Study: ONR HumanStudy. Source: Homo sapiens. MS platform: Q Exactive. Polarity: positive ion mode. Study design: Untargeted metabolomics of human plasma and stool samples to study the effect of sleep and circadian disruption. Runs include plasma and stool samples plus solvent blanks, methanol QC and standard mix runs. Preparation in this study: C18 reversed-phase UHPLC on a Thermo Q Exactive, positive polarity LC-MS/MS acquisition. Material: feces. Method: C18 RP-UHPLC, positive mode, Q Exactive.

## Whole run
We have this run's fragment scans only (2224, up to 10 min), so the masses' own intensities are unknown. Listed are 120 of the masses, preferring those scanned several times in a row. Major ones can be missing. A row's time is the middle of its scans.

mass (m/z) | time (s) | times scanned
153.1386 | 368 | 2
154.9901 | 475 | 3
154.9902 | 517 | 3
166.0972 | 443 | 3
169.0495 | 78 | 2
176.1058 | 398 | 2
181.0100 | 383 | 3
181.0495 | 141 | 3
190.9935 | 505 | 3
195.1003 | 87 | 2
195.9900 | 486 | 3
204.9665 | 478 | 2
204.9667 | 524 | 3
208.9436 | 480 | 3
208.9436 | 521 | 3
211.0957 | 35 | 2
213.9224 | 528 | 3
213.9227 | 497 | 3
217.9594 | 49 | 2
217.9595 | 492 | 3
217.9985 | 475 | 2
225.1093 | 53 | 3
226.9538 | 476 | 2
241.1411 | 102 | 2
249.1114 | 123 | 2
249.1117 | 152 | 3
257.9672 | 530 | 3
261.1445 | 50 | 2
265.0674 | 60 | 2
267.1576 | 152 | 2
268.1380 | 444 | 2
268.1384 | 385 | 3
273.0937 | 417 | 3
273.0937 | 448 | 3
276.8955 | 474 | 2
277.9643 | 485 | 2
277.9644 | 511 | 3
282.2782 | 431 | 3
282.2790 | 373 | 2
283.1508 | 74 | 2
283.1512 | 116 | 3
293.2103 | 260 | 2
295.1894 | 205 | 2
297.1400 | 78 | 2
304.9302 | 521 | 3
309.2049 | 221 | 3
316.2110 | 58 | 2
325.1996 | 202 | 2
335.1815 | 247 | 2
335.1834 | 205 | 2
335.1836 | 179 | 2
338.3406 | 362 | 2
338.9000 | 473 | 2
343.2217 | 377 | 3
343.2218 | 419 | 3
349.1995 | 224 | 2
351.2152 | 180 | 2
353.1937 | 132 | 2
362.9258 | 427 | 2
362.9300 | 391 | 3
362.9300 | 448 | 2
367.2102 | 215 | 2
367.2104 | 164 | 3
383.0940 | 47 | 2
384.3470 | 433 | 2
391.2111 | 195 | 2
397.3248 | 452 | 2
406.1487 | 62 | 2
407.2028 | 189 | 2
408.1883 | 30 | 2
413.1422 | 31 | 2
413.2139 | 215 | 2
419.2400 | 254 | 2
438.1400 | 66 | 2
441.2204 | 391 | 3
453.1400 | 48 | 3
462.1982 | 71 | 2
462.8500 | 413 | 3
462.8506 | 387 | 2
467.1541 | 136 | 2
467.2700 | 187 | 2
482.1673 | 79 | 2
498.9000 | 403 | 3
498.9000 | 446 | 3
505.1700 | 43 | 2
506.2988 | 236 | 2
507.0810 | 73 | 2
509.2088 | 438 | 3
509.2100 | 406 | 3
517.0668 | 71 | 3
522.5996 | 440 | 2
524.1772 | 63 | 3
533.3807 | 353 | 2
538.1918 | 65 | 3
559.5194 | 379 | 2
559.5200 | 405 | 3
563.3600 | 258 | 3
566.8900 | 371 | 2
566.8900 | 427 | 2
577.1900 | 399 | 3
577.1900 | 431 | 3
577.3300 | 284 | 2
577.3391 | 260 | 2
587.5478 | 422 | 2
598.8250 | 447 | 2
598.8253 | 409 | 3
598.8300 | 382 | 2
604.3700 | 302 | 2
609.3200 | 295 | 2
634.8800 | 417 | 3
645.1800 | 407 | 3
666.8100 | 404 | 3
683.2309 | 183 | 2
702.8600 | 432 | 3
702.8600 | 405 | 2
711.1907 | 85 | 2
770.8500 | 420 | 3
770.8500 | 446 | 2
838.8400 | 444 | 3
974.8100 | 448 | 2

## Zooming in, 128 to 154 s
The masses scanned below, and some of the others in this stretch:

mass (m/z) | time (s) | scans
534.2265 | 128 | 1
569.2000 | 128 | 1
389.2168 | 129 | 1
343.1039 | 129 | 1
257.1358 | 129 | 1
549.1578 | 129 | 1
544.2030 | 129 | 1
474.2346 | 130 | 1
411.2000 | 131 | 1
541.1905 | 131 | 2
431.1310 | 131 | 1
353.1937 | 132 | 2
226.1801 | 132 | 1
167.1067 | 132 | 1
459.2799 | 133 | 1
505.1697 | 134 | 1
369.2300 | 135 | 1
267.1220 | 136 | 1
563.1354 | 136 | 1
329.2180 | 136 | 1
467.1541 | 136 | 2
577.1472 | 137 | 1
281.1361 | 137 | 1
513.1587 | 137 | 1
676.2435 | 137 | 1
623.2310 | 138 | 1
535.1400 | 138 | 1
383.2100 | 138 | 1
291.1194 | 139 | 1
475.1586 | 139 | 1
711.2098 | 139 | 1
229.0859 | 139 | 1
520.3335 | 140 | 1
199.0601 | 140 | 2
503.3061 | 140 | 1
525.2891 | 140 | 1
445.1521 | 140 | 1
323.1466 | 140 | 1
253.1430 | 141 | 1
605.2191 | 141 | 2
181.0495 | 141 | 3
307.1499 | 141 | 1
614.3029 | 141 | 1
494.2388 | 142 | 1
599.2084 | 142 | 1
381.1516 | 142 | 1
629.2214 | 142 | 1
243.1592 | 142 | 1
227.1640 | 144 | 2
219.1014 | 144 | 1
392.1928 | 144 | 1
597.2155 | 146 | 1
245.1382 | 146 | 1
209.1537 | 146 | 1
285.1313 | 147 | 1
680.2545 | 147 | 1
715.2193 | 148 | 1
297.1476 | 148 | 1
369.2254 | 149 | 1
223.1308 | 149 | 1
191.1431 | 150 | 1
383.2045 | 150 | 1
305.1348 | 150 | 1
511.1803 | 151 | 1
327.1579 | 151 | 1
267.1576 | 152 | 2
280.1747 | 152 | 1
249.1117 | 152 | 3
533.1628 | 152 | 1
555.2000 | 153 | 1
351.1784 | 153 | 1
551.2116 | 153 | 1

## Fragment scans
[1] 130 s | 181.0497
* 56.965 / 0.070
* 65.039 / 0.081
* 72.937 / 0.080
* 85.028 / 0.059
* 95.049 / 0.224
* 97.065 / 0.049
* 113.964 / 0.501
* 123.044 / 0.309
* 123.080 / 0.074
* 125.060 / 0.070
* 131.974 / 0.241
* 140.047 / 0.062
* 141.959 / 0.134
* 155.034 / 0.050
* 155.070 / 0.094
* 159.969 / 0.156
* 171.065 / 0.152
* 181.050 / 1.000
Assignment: Ion formula C9H9O4+; adduct and structure open. Possibly formed in the source.

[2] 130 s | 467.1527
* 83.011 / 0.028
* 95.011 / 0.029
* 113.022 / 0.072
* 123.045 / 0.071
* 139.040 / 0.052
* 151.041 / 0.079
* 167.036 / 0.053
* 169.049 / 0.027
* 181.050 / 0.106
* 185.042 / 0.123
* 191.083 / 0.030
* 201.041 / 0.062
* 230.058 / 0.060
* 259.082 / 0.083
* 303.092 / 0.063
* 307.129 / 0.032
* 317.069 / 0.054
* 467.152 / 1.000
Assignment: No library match. Formula: undetermined. Fragments with one fitting formula: 123.045 C7H7O2+.

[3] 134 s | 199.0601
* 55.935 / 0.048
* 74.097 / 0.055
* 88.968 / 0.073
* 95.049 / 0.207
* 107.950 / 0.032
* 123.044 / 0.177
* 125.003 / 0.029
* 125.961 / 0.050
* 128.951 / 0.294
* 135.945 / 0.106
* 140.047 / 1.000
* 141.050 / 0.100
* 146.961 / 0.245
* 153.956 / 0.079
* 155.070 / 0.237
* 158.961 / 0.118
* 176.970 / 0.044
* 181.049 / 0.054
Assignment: Tentatively Syringic acid, COc1cc(C(=O)O)cc(OC)c1O or a related isomer (C9H10O5, [M+H]+). Likely class: Benzene and substituted derivatives.
Peak formulas, by exact mass:
  95.049 C6H7O+
  123.044 C7H7O2+ (C2H4O3 lost)
  140.047 C7H8O3+•
  155.070 C8H11O3+ (CO2 lost)
  181.049 C9H9O4+ (H2O lost)
Chance of each structure for C9H10O5 [M+H]+:
  Syringic acid, COc1cc(C(=O)O)cc(OC)c1O: 0.42
  3-Hydroxy-4,5-dimethoxybenzoic acid, COc1cc(C(=O)O)cc(O)c1OC: 0.18
  not listed: 0.40

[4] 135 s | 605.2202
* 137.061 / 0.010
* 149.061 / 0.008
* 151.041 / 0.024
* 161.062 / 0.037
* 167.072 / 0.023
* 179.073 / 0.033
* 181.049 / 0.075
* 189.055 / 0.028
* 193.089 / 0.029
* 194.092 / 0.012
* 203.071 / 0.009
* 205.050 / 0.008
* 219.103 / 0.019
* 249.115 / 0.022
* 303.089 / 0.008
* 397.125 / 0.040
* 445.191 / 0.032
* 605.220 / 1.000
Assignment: C28H38NaO13+; most likely C28H38O13 as [M+Na]+. No structure assigned. A better scan would help confirm this.
Peak formulas, by exact mass:
  149.061 C9H9O2+
  181.049 C9H9O4+
  189.055 C11H9O3+
  203.071 C12H11O3+
  205.050 C11H9O4+
  219.103 C13H15O3+
  397.125 C20H22NaO7+
  445.191 C17H33O13+
  605.220 C28H38NaO13+ (precursor)

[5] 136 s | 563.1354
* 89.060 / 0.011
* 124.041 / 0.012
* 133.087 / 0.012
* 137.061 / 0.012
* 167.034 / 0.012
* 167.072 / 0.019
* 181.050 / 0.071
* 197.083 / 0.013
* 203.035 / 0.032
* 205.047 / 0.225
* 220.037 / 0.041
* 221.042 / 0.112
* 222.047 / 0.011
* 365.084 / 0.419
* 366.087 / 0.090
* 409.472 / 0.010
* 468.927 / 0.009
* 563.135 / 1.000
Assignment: Tentatively COc1cc(C(=O)OCC2OC(Oc3c(OC)cc(C(=O)O)cc3OC)C(O)C(O)C2O)cc(OC)c1O or a related isomer (C24H28O14, [M+Na]+). Likely class: Tannins.
Peak formulas, by exact mass:
  181.050 C9H9O4+
  203.035 C11H7O4+
  205.047 C9H10NaO4+
  221.042 C9H10NaO5+
  563.135 C24H28NaO14+ (precursor)

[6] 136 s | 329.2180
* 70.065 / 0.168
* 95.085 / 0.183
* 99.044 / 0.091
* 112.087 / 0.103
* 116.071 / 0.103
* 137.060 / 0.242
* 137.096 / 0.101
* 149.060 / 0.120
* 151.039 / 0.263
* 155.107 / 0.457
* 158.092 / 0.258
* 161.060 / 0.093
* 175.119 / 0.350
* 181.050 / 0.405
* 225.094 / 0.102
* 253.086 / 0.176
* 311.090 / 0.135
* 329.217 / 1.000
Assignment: Tentative composition C15H29N4O4+. A better scan would help confirm this.
Peak formulas, by exact mass:
  70.065 C4H8N+
  95.085 C7H11+
  99.044 C5H7O2+
  112.087 C5H10N3+
  116.071 C5H10NO2+
  137.060 C8H9O2+
  137.096 C9H13O+
  149.060 C9H9O2+
  151.039 C8H7O3+
  155.107 C9H15O2+
  158.092 C6H12N3O2+
  161.060 C10H9O2+
  175.119 C6H15N4O2+
  329.217 C15H29N4O4+ (precursor)

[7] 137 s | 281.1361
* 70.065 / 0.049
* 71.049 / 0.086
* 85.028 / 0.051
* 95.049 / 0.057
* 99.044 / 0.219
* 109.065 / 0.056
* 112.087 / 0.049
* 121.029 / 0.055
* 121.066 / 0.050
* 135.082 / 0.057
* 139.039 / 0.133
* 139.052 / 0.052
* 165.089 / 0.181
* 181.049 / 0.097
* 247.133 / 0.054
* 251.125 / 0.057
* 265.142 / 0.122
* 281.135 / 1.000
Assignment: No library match. Formula: undetermined. Losses from the precursor: CH2O to 251.125. Fragments with one fitting formula: 85.028 C4H5O2+, 70.065 C4H8N+.

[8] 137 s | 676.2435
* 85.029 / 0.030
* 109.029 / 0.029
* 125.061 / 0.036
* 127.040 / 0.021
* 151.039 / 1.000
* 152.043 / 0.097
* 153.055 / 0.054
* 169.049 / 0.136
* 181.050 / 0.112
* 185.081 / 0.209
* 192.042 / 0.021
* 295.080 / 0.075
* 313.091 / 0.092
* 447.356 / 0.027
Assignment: C29H42NO17+; most likely C29H38O17 as [M+NH4]+. No structure assigned. Likely class: Tannins.
Peak formulas, by exact mass:
  151.039 C8H7O3+
  153.055 C8H9O3+
  169.049 C8H9O4+
  181.050 C9H9O4+
  185.081 C9H13O4+
  295.080 C14H15O7+
  313.091 C14H17O8+

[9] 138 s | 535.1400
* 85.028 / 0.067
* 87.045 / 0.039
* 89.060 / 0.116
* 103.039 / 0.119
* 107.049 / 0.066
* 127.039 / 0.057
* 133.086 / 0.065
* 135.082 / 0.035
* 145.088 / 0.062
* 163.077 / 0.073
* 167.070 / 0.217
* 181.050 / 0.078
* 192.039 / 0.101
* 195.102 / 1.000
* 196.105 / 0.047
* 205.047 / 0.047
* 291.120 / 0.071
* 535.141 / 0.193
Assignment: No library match. Formula: undetermined. Fragments with one fitting formula: 103.039 C4H7O3+, 89.060 C4H9O2+, 85.028 C4H5O2+.

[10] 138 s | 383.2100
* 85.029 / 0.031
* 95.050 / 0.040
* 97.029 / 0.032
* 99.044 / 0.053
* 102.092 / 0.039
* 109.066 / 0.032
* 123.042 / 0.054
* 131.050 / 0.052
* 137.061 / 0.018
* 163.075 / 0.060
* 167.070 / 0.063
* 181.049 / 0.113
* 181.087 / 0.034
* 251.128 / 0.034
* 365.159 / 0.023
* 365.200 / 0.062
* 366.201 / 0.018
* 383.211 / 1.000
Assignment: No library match. Tentative formulas, best first: C18H31N4O3S+ 0.23. Losses from the precursor: H2O to 365.200. Fragments with one fitting formula: 109.066 C7H9O+, 102.092 C5H12NO+, 97.029 C5H5O2+, 95.050 C6H7O+, 85.029 C4H5O2+.

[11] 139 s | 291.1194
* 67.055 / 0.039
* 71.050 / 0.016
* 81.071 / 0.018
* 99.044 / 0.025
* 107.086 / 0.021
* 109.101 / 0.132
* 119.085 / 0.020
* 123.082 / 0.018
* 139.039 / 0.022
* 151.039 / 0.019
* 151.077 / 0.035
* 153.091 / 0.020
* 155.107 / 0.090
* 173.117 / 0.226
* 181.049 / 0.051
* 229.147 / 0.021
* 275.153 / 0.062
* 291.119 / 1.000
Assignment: Tentative composition C11H19N2O7+. The call may need more than this one scan.
Peak formulas, by exact mass:
  67.055 C5H7+
  71.050 C4H7O+
  81.071 C6H9+
  99.044 C5H7O2+
  107.086 C8H11+
  109.101 C8H13+
  119.085 C9H11+
  139.039 C7H7O3+
  151.039 C8H7O3+
  153.091 C9H13O2+
  155.107 C9H15O2+
  173.117 C9H17O3+
  181.049 C9H9O4+
  291.119 C11H19N2O7+ (precursor)
Chance of each structure:
  Chrysopine, NC(=O)CCC1NCC2(OCC(O)C(O)C2O)OC1=O as [M+H]+: 0.15
  NC(=O)CCC(NCC(=O)C(O)C(O)C(O)CO)C(=O)O as [M+H-H2O]+: 0.14
  not listed: 0.71

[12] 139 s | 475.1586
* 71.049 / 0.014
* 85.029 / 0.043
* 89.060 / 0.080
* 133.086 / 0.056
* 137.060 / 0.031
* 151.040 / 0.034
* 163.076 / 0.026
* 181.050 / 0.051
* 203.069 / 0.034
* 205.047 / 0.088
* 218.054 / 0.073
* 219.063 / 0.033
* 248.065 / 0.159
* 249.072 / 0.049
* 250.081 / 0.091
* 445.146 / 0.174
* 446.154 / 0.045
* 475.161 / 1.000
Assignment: C22H28NaO10+; most likely C22H28O10 as [M+Na]+. No structure assigned.
Peak formulas, by exact mass:
  71.049 C4H7O+
  85.029 C4H5O2+
  89.060 C4H9O2+
  133.086 C6H13O3+
  137.060 C8H9O2+
  151.040 C8H7O3+
  163.076 C10H11O2+
  181.050 C9H9O4+
  203.069 C12H11O3+
  205.047 C9H10NaO4+
  218.054 C10H11NaO4+•
  219.063 C10H12NaO4+
  248.065 C11H13NaO5+•
  249.072 C11H14NaO5+
  250.081 C11H15NaO5+•
  445.146 C21H26NaO9+ (CH2O lost)
  446.154 C21H27NaO9+•
  475.161 C22H28NaO10+ (precursor)
Chance of each structure for C22H28O10 [M+Na]+:
  COc1cc(C(O)C(CO)Oc2c(OC)cc(C(=O)CCO)cc2OC)cc(OC)c1O (in silico): 0.11
  COc1cc(C(O)C(CO)Oc2c(OC)cc(C3OC3CO)cc2OC)cc(OC)c1O (in silico): 0.03
  not listed: 0.86

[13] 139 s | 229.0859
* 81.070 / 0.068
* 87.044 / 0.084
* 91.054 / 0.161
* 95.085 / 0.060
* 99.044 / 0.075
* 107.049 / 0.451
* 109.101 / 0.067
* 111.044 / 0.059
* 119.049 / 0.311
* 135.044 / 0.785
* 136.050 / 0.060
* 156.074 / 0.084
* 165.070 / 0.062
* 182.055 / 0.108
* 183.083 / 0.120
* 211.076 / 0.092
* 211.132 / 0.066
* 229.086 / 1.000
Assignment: Ion formula C14H13O3+; adduct and structure open. Likely class: Stilbenes.
Peak formulas, by exact mass:
  81.070 C6H9+
  87.044 C4H7O2+
  91.054 C7H7+
  99.044 C5H7O2+
  107.049 C7H7O+
  111.044 C6H7O2+
  119.049 C8H7O+
  135.044 C8H7O2+ (C6H6O lost)
  165.070 C13H9+ (CH2O2 + H2O lost)
  211.076 C14H11O2+ (H2O lost)
  229.086 C14H13O3+ (precursor)

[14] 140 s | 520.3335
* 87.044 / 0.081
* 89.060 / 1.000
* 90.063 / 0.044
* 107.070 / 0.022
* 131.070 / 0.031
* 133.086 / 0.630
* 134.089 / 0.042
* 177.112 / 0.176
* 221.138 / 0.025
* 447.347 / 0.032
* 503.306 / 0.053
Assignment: undecaethylene glycol, C22H46O12, [M+NH4]+, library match (level 2). SMILES OCCOCCOCCOCCOCCOCCOCCOCCOCCOCCOCCO. Belongs to Organic oxygen compounds > Organooxygen compounds.
Peak formulas, by exact mass:
  87.044 C4H7O2+
  89.060 C4H9O2+ (*CCOCCO)
  131.070 C6H11O3+
  133.086 C6H13O3+ (*CCOCCOCCO)
  177.112 C8H17O4+ (*CCOCCOCCOCCO)
  221.138 C10H21O5+ (*CCOCCOCCOCCOCCO)
  503.306 C22H47O12+ (NH3 lost)

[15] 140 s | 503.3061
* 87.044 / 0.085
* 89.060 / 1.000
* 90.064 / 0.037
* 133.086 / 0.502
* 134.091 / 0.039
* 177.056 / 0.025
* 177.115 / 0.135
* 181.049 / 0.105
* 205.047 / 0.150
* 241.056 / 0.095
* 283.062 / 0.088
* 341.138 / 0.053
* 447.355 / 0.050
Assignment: Elutes with scan 14, and the two masses fit one molecule, C22H46O12, as [M+NH4]+ there and [M+H]+ here. Tentative: undecaethylene glycol (C22H46O12, [M+H]+), OCCOCCOCCOCCOCCOCCOCCOCCOCCOCCOCCO, or a close isomer. Belongs to Organic oxygen compounds > Organooxygen compounds.
Peak formulas, by exact mass:
  87.044 C4H7O2+
  89.060 C4H9O2+
  133.086 C6H13O3+

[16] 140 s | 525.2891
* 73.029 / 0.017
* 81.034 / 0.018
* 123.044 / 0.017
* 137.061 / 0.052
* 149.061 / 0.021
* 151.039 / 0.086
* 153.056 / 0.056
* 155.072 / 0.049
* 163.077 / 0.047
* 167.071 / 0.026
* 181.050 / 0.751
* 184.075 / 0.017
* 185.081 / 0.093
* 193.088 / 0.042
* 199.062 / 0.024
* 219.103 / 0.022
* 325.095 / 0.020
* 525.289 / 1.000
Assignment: Elutes with scan 14, and together they fit one molecule, C22H46O12, as [M+NH4]+ there and [M+Na]+ here. Likely undecaethylene glycol, OCCOCCOCCOCCOCCOCCOCCOCCOCCOCCOCCO (C22H46O12, [M+Na]+). Another ion of the same compound would help confirm this.
Peak formulas, by exact mass:
  151.039 C8H7O3+
  181.050 C9H9O4+
  185.081 C9H13O4+
  525.289 C22H46NaO12+ (precursor)

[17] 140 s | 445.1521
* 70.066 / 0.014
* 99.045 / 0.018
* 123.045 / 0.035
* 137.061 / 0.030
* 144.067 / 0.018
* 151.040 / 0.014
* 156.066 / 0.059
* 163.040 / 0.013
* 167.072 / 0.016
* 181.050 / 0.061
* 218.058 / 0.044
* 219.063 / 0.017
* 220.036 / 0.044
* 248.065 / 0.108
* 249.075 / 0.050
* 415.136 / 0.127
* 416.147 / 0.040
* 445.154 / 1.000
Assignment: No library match. Formula: undetermined. Fragments with one fitting formula: 123.045 C7H7O2+, 99.045 C5H7O2+, 70.066 C4H8N+.

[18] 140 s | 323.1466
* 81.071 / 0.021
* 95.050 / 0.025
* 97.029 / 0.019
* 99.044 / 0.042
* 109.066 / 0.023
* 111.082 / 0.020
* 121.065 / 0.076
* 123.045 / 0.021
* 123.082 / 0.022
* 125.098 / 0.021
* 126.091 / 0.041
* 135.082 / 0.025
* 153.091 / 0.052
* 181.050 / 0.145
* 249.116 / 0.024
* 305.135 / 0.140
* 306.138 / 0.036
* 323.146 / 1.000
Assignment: Tentative composition C15H24NaO6+. A better scan would help confirm this.
Peak formulas, by exact mass:
  81.071 C6H9+
  95.050 C6H7O+
  97.029 C5H5O2+
  99.044 C5H7O2+
  109.066 C7H9O+
  111.082 C7H11O+
  121.065 C8H9O+
  123.045 C7H7O2+
  153.091 C9H13O2+
  181.050 C9H9O4+
  305.135 C15H22NaO5+ (H2O lost)
  323.146 C15H24NaO6+ (precursor)

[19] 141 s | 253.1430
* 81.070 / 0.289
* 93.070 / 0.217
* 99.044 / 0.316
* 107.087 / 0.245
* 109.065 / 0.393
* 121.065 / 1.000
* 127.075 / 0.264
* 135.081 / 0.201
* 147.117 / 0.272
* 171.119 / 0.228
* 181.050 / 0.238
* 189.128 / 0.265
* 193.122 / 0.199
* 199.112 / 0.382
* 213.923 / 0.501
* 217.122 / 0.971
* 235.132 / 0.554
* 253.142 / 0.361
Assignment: Ion formula C14H21O4+; adduct and structure open.
Peak formulas, by exact mass:
  81.070 C6H9+
  93.070 C7H9+
  99.044 C5H7O2+
  107.087 C8H11+
  109.065 C7H9O+
  121.065 C8H9O+
  127.075 C7H11O2+
  135.081 C9H11O+
  147.117 C11H15+
  181.050 C9H9O4+ (C5H12 lost)
  189.128 C13H17O+ (CH2O2 + H2O lost)
  193.122 C12H17O2+ (C2H4O2 lost)
  199.112 C14H15O+ (3 H2O lost)
  217.122 C14H17O2+ (2 H2O lost)
  235.132 C14H19O3+ (H2O lost)
  253.142 C14H21O4+ (precursor)

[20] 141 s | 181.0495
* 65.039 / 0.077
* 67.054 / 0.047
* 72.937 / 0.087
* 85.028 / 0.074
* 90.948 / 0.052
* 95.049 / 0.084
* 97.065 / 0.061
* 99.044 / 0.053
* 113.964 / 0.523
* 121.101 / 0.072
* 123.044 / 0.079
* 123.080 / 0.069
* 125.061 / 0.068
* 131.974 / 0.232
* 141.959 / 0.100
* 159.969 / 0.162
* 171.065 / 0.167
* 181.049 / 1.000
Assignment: Ion formula C9H9O4+; adduct and structure open. Possibly formed in the source. Some main peaks are unassigned, so the spectrum may be mixed.

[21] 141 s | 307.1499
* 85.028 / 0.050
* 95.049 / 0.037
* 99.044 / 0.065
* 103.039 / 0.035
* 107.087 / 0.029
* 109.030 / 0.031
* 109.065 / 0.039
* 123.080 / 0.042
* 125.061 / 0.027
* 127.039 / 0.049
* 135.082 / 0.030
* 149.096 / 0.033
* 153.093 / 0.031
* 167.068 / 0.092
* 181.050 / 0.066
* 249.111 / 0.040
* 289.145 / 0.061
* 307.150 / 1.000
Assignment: C15H24NaO5+; most likely C15H24O5 as [M+Na]+. No structure assigned.
Peak formulas, by exact mass:
  85.028 C4H5O2+
  95.049 C6H7O+
  99.044 C5H7O2+
  103.039 C4H7O3+
  107.087 C8H11+
  109.030 C6H5O2+
  109.065 C7H9O+
  123.080 C8H11O+
  127.039 C6H7O3+
  149.096 C10H13O+
  167.068 C7H12NaO3+
  181.050 C9H9O4+
  307.150 C15H24NaO5+ (precursor)

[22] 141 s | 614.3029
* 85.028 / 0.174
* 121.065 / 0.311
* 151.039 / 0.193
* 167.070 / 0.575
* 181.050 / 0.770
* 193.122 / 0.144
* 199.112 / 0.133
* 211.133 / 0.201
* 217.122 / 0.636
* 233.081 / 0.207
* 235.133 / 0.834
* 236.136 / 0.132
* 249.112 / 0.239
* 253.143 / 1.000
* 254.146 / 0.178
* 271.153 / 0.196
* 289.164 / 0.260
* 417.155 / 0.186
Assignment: Tentatively CC(CC=CCC(C)C(CC(=O)O)OC1OC(COC2OC(C)C(O)C(O)C2O)C(O)C(O)C1O)C(O)CC(=O)O or a related isomer (C26H44O15, [M+NH4]+).
Peak formulas, by exact mass:
  85.028 C4H5O2+
  121.065 C8H9O+
  151.039 C8H7O3+
  167.070 C9H11O3+
  181.050 C9H9O4+
  193.122 C12H17O2+
  199.112 C14H15O+
  211.133 C12H19O3+
  217.122 C14H17O2+
  233.081 C13H13O4+
  235.133 C14H19O3+
  249.112 C14H17O4+
  253.143 C14H21O4+
  271.153 C14H23O5+
  289.164 C14H25O6+
Chance of each structure for C26H44O15 [M+NH4]+:
  CC(CC=CCC(C)C(CC(=O)O)OC1OC(COC2OC(C)C(O)C(O)C2O)C(O)C(O)C1O)C(O)CC(=O)O: 0.12
  not listed: 0.88

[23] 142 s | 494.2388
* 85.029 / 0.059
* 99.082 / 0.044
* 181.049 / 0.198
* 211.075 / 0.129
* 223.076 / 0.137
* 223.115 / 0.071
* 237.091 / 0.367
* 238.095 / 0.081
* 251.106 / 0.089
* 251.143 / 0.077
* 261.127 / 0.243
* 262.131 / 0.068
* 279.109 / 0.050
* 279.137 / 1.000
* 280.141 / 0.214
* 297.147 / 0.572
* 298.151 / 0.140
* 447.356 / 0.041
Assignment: Ion formula C25H36NO9+; adduct and structure open.
Peak formulas, by exact mass:
  85.029 C4H5O2+
  99.082 C6H11O+
  181.049 C9H9O4+
  211.075 C14H11O2+
  223.076 C15H11O2+
  237.091 C16H13O2+
  251.106 C17H15O2+
  251.143 C18H19O+
  261.127 C19H17O+
  279.109 C11H19O8+
  297.147 C19H21O3+

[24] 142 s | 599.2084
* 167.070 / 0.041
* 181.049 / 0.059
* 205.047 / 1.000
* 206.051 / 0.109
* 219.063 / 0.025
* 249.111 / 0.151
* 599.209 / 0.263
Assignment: C29H36NaO12+; most likely C29H36O12 as [M+Na]+. No structure assigned.
Peak formulas, by exact mass:
  167.070 C9H11O3+
  181.049 C9H9O4+
  205.047 C9H10NaO4+
  599.209 C29H36NaO12+ (precursor)

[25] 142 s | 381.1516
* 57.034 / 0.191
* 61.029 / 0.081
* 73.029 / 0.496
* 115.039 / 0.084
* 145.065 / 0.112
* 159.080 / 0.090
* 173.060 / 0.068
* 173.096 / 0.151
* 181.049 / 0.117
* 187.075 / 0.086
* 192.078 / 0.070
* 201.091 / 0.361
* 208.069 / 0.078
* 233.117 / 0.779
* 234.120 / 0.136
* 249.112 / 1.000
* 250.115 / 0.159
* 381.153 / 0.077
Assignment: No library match. Formula: undetermined. Losses from the precursor: C5H8O4 to 249.112. Fragments with one fitting formula: 115.039 C5H7O3+, 73.029 C3H5O2+, 61.029 C2H5O2+, 57.034 C3H5O+.

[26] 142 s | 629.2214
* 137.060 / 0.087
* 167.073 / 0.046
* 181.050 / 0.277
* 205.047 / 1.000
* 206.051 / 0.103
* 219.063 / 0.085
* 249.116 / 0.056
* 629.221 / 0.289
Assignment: Tentative composition C30H38NaO13+.
Peak formulas, by exact mass:
  137.060 C8H9O2+
  181.050 C9H9O4+
  205.047 C9H10NaO4+
  219.063 C10H12NaO4+
  629.221 C30H38NaO13+ (precursor)

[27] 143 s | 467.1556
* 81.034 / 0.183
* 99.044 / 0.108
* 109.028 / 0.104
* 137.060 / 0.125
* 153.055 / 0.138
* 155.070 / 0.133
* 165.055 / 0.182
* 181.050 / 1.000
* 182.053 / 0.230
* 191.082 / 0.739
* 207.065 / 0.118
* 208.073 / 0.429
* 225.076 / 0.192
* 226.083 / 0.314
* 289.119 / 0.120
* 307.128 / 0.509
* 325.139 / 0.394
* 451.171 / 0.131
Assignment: Tentative composition C22H27O11+.
Peak formulas, by exact mass:
  81.034 C5H5O+
  99.044 C5H7O2+
  109.028 C6H5O2+
  137.060 C8H9O2+
  153.055 C8H9O3+
  155.070 C8H11O3+
  165.055 C9H9O3+
  181.050 C9H9O4+
  207.065 C11H11O4+
  208.073 C11H12O4+•
  225.076 C11H13O5+
  226.083 C11H14O5+•

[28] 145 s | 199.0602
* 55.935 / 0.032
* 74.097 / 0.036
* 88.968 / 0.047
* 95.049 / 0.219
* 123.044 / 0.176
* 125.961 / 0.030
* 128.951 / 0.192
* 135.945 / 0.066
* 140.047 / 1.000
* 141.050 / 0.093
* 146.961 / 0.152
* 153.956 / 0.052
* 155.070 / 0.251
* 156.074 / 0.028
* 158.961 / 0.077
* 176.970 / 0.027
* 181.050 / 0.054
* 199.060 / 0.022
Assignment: Tentatively Syringic acid, COc1cc(C(=O)O)cc(OC)c1O or a related isomer (C9H10O5, [M+H]+). Likely class: Benzene and substituted derivatives.
Peak formulas, by exact mass:
  95.049 C6H7O+
  123.044 C7H7O2+ (C2H4O3 lost)
  140.047 C7H8O3+•
  155.070 C8H11O3+ (CO2 lost)
  181.050 C9H9O4+ (H2O lost)
  199.060 C9H11O5+ (precursor)
Chance of each structure for C9H10O5 [M+H]+:
  Syringic acid, COc1cc(C(=O)O)cc(OC)c1O: 0.42
  3-Hydroxy-4,5-dimethoxybenzoic acid, COc1cc(C(=O)O)cc(O)c1OC: 0.18
  not listed: 0.40

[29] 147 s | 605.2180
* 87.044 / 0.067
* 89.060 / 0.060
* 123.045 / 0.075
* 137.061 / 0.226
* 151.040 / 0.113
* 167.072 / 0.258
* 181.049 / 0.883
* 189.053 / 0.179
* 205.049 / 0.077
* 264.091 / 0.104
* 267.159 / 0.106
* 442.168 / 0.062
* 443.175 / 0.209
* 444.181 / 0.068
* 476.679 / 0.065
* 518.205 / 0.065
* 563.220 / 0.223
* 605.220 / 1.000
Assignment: Tentative composition C28H38NaO13+. A better scan would help confirm this.
Peak formulas, by exact mass:
  87.044 C4H7O2+
  89.060 C4H9O2+
  123.045 C7H7O2+
  181.049 C9H9O4+
  205.049 C11H9O4+
  267.159 C15H23O4+
  605.220 C28H38NaO13+ (precursor)
Chance of each structure for C28H38O13 [M+Na]+:
  Lyoniresinol 9'-glucoside, COc1cc(C2c3c(cc(OC)c(O)c3OC)CC(CO)C2COC2OC(CO)C(O)C(O)C2O)cc(OC)c1O: 0.19
  5,5'-Dimethoxylariciresinol 4-O-glucoside, COc1cc(CC2COC(c3cc(OC)c(OC4OC(CO)C(O)C(O)C4O)c(OC)c3)C2CO)cc(OC)c1O: 0.09
  Tortoside B (Manglieside E), COc1cc(C2OCC(Cc3cc(OC)c(OC4OC(CO)C(O)C(O)C4O)c(OC)c3)C2CO)cc(OC)c1O: 0.05
  Lyoniresinol 9-glucoside, COc1cc(C2c3c(cc(OC)c(O)c3OC)CC(COC3OC(CO)C(O)C(O)C3O)C2CO)cc(OC)c1O: 0.05
  not listed: 0.62

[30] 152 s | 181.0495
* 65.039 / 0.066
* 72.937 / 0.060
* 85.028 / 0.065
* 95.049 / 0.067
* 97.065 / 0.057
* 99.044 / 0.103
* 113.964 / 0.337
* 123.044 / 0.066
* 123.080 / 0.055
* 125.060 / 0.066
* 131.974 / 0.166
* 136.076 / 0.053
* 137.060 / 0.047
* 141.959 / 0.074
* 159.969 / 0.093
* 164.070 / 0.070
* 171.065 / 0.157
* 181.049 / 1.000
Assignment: Ion formula C9H9O4+; adduct and structure open. Possibly formed in the source.

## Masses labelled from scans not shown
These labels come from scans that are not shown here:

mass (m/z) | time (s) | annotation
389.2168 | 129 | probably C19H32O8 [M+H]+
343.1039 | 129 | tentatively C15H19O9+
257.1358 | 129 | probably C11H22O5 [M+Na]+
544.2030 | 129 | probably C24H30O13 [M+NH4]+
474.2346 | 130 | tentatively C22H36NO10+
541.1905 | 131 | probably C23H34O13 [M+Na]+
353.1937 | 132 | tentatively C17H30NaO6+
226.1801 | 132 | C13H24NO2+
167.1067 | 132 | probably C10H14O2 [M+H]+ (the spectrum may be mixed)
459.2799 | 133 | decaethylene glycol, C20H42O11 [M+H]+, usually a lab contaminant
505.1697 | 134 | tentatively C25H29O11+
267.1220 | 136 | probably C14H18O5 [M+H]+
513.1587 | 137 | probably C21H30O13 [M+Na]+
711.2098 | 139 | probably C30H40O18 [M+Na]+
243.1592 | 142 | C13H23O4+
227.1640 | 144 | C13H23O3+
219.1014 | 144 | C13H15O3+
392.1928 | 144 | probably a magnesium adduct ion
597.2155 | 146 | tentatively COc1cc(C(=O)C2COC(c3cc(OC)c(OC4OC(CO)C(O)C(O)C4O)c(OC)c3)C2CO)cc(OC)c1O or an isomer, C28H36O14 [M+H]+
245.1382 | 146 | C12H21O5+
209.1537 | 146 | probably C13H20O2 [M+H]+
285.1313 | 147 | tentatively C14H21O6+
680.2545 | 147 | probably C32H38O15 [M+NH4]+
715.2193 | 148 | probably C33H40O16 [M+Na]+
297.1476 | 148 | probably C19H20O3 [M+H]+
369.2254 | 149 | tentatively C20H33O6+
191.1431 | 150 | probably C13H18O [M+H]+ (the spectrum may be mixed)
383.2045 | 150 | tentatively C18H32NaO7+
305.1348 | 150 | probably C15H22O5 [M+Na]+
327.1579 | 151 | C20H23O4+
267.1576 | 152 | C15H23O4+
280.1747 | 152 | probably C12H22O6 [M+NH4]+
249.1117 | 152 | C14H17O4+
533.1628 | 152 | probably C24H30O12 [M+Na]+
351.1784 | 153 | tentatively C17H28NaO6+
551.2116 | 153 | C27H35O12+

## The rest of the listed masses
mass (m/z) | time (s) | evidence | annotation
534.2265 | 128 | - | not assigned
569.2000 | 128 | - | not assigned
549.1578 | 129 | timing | probably [M+Na]+ of the molecule that gives 544.2030 (C24H30O13)
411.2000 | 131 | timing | probably [M+Na]+ of the molecule that gives 389.2168 (C19H32O8)
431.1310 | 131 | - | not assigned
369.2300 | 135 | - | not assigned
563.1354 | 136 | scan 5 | tentatively COc1cc(C(=O)OCC2OC(Oc3c(OC)cc(C(=O)O)cc3OC)C(O)C(O)C2O)cc(OC)c1O or an isomer, C24H28O14 [M+Na]+
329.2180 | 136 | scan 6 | tentatively C15H29N4O4+
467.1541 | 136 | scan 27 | tentatively C22H27O11+
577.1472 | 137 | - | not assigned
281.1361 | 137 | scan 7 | not assigned
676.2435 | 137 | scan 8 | probably C29H38O17 [M+NH4]+
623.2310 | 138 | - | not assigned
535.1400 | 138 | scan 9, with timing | probably [M+2Na-H]+ of the molecule that gives 513.1587 (C21H30O13)
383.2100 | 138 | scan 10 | not assigned
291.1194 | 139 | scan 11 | tentatively C11H19N2O7+
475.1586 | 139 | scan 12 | probably C22H28O10 [M+Na]+
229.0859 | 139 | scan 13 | C14H13O3+
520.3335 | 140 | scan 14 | putatively undecaethylene glycol, C22H46O12 [M+NH4]+, usually a lab contaminant
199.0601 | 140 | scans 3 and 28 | tentatively Syringic acid or an isomer, C9H10O5 [M+H]+
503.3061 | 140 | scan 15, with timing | probably [M+H]+ of the molecule that gives 520.3335 (putatively undecaethylene glycol), usually a lab contaminant
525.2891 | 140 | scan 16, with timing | probably [M+Na]+ of the molecule that gives 520.3335 (putatively undecaethylene glycol), usually a lab contaminant
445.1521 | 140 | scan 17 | not assigned
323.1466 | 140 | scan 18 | tentatively C15H24NaO6+
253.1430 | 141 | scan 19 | C14H21O4+
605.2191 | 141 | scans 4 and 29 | probably C28H38O13 [M+Na]+
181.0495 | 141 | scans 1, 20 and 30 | probably C9H9O4+
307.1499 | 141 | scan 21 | probably C15H24O5 [M+Na]+
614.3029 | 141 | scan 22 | tentatively CC(CC=CCC(C)C(CC(=O)O)OC1OC(COC2OC(C)C(O)C(O)C2O)C(O)C(O)C1O)C(O)CC(=O)O or an isomer, C26H44O15 [M+NH4]+
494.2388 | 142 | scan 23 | C25H36NO9+
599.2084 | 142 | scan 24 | probably C29H36O12 [M+Na]+
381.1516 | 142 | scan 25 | not assigned
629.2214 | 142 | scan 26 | tentatively C30H38NaO13+
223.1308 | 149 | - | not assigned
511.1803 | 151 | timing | probably [M+H]+ of the molecule that gives 533.1628 (C24H30O12)
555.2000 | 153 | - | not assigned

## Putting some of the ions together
- At 129 s, 2 masses probably come from one molecule, C19H32O8: 389.2168 [M+H]+ and 411.2000 [M+Na]+.
- At 129 s, 2 masses probably come from one molecule, C24H30O13: 544.2030 [M+NH4]+ and 549.1578 [M+Na]+.
- At 137 s, 2 masses probably come from one molecule, C21H30O13: 513.1587 [M+Na]+ and 535.1400 [M+2Na-H]+.
- At 140 s, 3 masses probably come from one molecule, putatively undecaethylene glycol (C22H46O12), usually a lab contaminant: 520.3335 [M+NH4]+, 503.3061 [M+H]+ and 525.2891 [M+Na]+.
- At 152 s, 2 masses probably come from one molecule, C24H30O12: 533.1628 [M+Na]+ and 511.1803 [M+H]+.